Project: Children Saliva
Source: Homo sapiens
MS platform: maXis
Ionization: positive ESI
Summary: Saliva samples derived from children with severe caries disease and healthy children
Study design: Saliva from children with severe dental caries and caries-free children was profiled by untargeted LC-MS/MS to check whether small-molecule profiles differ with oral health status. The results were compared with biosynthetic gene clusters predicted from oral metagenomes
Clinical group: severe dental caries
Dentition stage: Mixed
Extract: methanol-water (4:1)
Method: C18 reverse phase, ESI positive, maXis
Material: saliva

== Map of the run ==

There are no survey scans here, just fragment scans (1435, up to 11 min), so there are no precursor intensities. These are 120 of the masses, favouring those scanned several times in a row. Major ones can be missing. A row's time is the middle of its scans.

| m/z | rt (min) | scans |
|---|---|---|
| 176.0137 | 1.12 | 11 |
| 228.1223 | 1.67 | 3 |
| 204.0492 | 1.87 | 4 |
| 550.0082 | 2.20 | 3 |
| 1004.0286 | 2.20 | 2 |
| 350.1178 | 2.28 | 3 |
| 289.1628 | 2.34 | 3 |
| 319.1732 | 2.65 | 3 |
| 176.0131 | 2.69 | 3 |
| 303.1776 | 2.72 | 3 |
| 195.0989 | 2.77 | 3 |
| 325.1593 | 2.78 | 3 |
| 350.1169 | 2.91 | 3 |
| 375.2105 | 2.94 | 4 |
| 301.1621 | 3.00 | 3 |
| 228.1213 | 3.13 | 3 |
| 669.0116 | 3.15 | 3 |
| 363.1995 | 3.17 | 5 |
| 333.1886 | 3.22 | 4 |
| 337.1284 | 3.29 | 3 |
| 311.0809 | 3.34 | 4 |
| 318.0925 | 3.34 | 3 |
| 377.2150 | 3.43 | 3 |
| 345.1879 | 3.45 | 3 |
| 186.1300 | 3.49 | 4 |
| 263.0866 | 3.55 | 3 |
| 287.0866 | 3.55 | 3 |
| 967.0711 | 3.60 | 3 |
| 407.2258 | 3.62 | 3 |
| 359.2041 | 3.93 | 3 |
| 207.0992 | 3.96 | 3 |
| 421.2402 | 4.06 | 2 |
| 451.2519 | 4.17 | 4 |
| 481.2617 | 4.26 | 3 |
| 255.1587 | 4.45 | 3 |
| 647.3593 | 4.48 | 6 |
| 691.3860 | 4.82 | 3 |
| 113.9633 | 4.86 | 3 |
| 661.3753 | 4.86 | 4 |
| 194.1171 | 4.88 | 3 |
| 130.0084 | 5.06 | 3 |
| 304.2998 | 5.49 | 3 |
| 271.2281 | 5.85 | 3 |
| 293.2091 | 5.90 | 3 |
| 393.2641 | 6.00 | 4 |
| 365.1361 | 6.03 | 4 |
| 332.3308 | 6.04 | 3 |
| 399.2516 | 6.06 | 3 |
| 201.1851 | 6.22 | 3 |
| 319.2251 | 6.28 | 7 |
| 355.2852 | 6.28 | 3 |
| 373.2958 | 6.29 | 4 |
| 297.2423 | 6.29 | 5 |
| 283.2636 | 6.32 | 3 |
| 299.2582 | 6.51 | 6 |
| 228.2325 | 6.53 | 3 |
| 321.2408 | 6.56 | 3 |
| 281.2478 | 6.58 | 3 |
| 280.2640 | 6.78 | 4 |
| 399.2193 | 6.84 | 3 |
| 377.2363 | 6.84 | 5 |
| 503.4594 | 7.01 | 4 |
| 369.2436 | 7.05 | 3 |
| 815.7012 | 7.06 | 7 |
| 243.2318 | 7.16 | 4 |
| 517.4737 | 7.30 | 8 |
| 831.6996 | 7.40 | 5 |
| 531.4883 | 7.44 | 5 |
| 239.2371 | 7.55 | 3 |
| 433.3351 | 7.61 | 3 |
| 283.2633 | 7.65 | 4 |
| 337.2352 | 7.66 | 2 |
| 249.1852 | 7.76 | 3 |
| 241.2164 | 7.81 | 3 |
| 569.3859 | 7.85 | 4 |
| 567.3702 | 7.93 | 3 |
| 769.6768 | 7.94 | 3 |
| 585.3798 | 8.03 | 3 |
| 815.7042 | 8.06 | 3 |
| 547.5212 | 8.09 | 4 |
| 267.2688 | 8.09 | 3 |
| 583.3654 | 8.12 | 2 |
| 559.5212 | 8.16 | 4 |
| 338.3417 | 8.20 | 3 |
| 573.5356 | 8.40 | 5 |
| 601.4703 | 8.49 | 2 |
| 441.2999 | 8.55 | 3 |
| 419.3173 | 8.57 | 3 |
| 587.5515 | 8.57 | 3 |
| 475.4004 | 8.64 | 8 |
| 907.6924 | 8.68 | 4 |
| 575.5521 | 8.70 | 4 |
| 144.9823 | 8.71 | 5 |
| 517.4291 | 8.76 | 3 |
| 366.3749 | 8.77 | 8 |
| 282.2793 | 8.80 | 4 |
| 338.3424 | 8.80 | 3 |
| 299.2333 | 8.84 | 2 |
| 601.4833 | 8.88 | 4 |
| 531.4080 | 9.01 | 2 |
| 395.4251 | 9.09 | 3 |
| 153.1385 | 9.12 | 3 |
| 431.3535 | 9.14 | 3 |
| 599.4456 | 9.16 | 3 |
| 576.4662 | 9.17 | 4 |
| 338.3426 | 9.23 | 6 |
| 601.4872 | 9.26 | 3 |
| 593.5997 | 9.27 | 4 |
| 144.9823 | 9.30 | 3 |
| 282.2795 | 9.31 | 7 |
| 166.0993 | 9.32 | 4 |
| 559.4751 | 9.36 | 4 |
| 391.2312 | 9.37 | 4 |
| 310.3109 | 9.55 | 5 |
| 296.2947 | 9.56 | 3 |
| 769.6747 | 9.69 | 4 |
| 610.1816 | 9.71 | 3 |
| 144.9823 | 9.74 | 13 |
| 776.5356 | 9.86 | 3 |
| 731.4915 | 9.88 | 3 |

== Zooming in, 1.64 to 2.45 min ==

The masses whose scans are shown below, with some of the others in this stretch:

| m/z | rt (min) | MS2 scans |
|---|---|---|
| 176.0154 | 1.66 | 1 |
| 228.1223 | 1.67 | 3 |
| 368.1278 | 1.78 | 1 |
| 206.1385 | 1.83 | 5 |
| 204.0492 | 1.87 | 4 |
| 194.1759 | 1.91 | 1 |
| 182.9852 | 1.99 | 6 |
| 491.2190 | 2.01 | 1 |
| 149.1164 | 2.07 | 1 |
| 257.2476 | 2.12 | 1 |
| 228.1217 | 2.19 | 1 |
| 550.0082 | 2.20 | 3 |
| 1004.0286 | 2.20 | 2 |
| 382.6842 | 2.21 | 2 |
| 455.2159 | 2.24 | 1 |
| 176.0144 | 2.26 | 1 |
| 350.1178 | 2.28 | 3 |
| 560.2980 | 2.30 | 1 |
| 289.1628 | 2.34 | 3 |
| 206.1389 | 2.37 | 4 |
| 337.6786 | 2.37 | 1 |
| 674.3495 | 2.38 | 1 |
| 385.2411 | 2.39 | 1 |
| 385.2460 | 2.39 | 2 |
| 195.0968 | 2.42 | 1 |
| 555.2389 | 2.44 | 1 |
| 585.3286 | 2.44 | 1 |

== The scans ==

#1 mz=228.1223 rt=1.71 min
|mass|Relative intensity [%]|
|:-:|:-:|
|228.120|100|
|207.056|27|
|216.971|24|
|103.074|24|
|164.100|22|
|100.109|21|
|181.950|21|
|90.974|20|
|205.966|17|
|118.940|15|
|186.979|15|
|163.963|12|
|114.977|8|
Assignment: Best ion formula, uncertain: C9H19NNaO4+. Another ion of the same compound would help confirm this. Some main peaks are unassigned, so the spectrum may be mixed.

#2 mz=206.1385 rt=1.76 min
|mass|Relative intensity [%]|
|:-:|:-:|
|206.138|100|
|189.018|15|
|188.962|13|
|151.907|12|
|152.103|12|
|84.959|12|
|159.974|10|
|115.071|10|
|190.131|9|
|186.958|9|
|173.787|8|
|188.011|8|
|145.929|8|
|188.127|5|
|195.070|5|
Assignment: Best ion formula, uncertain: C9H20NO4+. This scan alone may not settle the call.

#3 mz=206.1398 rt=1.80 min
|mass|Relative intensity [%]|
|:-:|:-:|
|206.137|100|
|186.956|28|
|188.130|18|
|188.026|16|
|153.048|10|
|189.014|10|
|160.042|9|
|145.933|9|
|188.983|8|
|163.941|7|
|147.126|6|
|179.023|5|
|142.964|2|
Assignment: Best ion formula, uncertain: C9H20NO4+. This scan alone may not settle the call.

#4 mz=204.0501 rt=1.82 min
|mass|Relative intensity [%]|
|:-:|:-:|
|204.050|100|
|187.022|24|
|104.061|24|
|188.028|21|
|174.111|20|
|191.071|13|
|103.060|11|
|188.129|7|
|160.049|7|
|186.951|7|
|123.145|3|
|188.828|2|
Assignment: Best ion formula, uncertain: C8H11FNO2S+.

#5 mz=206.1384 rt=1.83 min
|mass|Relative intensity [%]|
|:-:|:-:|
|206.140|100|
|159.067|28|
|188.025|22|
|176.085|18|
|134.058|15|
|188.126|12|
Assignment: Best ion formula, uncertain: C9H20NO4+.

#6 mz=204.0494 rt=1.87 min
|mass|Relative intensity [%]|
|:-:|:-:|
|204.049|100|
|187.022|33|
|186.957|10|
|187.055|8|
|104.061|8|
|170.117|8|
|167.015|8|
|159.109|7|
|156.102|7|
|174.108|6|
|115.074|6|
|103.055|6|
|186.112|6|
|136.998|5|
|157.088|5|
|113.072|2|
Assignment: Ion formula C8H11FNO2S+; adduct and structure open.

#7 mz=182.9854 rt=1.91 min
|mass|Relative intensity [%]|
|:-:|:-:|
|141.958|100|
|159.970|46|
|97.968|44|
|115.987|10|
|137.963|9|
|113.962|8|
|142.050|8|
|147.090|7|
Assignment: Reads as inorganic or metal-containing ion.

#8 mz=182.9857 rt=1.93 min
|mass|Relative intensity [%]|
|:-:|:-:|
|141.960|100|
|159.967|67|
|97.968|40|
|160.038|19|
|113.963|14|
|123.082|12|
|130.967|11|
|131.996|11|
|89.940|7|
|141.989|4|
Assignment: Reads as inorganic or metal-containing ion.

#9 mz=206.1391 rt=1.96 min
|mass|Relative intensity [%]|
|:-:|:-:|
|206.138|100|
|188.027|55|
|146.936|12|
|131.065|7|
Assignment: Best ion formula, uncertain: C9H20NO4+.

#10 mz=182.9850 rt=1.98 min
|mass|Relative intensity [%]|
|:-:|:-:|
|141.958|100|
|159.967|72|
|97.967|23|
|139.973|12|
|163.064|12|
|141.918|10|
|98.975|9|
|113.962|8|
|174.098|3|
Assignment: Reads as inorganic or metal-containing ion.

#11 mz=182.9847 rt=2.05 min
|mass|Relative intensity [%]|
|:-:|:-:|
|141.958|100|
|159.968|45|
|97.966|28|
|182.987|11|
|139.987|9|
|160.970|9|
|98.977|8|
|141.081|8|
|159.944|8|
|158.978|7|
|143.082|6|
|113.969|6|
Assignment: Reads as inorganic or metal-containing ion.

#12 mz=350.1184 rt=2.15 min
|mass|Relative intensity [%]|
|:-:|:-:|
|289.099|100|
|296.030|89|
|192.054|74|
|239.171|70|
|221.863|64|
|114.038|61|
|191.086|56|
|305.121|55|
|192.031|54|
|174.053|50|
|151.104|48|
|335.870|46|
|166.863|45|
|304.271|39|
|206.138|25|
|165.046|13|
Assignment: Best ion formula, uncertain: C16H20N3O4S+. This scan alone may not settle the call.

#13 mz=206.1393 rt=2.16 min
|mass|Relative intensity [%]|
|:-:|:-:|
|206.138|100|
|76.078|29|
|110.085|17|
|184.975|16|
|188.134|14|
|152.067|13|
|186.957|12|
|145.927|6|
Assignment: Ion formula C9H20NO4+; adduct and structure open. This scan alone may not settle the call.

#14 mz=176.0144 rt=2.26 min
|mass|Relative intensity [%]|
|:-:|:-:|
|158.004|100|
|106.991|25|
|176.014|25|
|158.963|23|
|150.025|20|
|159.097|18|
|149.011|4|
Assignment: Probably not a sample metabolite as such: iron adduct ion, FeC5H12O3+. This scan alone may not settle the call.

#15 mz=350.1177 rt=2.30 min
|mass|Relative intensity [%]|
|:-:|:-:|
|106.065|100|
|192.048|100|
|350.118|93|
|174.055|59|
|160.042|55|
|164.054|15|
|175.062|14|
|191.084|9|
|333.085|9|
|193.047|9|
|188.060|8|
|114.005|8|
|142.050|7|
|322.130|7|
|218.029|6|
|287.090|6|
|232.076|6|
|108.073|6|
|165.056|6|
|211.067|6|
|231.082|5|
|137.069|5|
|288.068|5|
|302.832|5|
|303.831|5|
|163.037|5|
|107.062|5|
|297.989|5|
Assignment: C16H20N3O4S+; most likely C16H19N3O4S as [M+H]+. No structure assigned. This scan alone may not settle the call.
Peaks:
  106.065 C7H8N+
  142.050 C6H8NO3+
  160.042 C6H10NO2S+
  164.054 C9H10NS+
  174.055 C10H8NO2+
  191.084 C7H15N2O2S+
  192.048 C10H10NOS+
  288.068 C15H14NO3S+
  350.118 C16H20N3O4S+ precursor
Possible structures for C16H19N3O4S [M+H]+ (probability):
  Ampicillin, CC1(C)SC2C(NC(=O)C(N)c3ccccc3)C(=O)N2C1C(=O)O 0.31
  something else 0.69

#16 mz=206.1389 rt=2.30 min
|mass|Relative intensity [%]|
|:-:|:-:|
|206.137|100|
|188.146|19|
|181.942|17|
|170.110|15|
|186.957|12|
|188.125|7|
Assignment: Best ion formula, uncertain: C9H20NO4+.

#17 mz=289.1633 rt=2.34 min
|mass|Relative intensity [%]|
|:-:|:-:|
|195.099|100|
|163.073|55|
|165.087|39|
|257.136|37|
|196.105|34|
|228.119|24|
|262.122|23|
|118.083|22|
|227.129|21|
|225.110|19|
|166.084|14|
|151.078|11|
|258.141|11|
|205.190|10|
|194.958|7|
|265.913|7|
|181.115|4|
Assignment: Likely COCN(CO)c1nc(N)nc(N(COC)COC)n1 (C10H20N6O4, [M+H]+).
Peaks:
  163.073 C8H9N3O+•
  165.087 C5H13N2O4+
  166.084 C7H10N4O+•
  195.099 C7H11N6O+
  225.110 C8H13N6O2+
  257.136 C9H17N6O3+
Possible structures for C10H20N6O4 [M+H]+ (probability):
  COCN(CO)c1nc(N)nc(N(COC)COC)n1 0.70
  something else 0.30

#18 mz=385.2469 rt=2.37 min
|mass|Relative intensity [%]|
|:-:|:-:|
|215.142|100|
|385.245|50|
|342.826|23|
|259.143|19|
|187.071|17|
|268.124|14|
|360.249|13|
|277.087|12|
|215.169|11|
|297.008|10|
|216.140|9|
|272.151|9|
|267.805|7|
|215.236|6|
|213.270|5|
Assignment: C18H33N4O5+; most likely C18H32N4O5 as [M+H]+. No structure assigned. Class: Polypeptides. This scan alone may not settle the call.
Peaks:
  187.071 C7H11N2O4+
  215.142 C15H19O+
  259.143 C15H19N2O2+
  272.151 C13H22NO5+
  385.245 C18H33N4O5+ precursor
Possible structures for C18H32N4O5 [M+H]+ (probability):
  CC(C)CC(N)C(=O)NCC(=O)N1CCCC1C(=O)NC(C(=O)O)C(C)C (in silico) 0.07
  CCC(C)C(N)C(=O)NCC(=O)N1CCCC1C(=O)NC(C(=O)O)C(C)C (in silico) 0.06
  something else 0.87

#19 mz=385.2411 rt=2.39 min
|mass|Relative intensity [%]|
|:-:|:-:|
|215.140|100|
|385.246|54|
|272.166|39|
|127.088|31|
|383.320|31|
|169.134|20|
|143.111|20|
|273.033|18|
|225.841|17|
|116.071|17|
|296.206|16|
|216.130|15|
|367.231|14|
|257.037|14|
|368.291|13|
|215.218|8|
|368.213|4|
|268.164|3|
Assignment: Losses from the precursor: H2O to 367.231. By mass alone: 169.134 C9H17N2O+, 116.071 C5H10NO2+. Formula: undetermined. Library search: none.

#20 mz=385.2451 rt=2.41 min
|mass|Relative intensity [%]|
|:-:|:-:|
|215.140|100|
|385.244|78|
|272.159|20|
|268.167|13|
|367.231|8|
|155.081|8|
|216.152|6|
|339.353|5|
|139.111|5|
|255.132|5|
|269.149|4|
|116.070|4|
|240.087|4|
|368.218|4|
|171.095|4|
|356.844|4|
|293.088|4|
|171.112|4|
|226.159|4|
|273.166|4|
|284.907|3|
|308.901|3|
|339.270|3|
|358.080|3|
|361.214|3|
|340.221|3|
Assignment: C18H33N4O5+; most likely C18H32N4O5 as [M+H]+. No structure assigned. Class: Polypeptides.
Peaks:
  116.070 C5H10NO2+
  139.111 C9H15O+
  155.081 C7H11N2O2+
  215.140 C10H19N2O3+
  240.087 C11H14NO5+
  255.132 C12H19N2O4+
  269.149 C13H21N2O4+
  272.159 C12H22N3O4+
  367.231 C18H31N4O4+
  368.218 C18H30N3O5+
  385.244 C18H33N4O5+ precursor
Possible structures for C18H32N4O5 [M+H]+ (probability):
  CC(C)CC(N)C(=O)NCC(=O)N1CCCC1C(=O)NC(C(=O)O)C(C)C (in silico) 0.08
  CCC(C)C(N)C(=O)NCC(=O)N1CCCC1C(=O)NC(C(=O)O)C(C)C (in silico) 0.07
  something else 0.85

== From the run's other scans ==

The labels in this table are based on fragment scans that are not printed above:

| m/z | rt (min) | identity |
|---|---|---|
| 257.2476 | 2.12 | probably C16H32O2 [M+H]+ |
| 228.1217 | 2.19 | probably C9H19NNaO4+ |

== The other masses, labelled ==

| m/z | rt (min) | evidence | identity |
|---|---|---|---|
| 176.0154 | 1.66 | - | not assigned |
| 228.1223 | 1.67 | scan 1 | tentatively C9H19NNaO4+ (the spectrum may be mixed) |
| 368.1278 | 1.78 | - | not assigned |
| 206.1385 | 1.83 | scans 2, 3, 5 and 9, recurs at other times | tentatively C9H20NO4+ (perhaps background, or a peak's tail) |
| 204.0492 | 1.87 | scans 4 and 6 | tentatively C8H11FNO2S+ |
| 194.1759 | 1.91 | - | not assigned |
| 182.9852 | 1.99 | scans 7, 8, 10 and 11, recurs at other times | probably an inorganic or metal-containing ion (perhaps background, or a peak's tail) |
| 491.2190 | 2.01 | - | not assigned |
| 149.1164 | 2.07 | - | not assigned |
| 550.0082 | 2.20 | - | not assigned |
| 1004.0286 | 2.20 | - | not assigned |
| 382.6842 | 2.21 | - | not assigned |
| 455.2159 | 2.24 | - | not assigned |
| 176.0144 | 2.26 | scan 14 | probably an iron adduct ion |
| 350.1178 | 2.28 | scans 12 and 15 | probably C16H19N3O4S [M+H]+ |
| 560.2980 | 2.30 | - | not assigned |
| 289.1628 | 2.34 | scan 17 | likely COCN(CO)c1nc(N)nc(N(COC)COC)n1, C10H20N6O4 [M+H]+, usually a lab contaminant |
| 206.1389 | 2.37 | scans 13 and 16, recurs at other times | probably C9H20NO4+ (perhaps background, or a peak's tail) |
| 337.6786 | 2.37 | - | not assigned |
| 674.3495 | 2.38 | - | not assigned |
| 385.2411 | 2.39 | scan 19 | not assigned |
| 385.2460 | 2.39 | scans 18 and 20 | probably C18H32N4O5 [M+H]+ |
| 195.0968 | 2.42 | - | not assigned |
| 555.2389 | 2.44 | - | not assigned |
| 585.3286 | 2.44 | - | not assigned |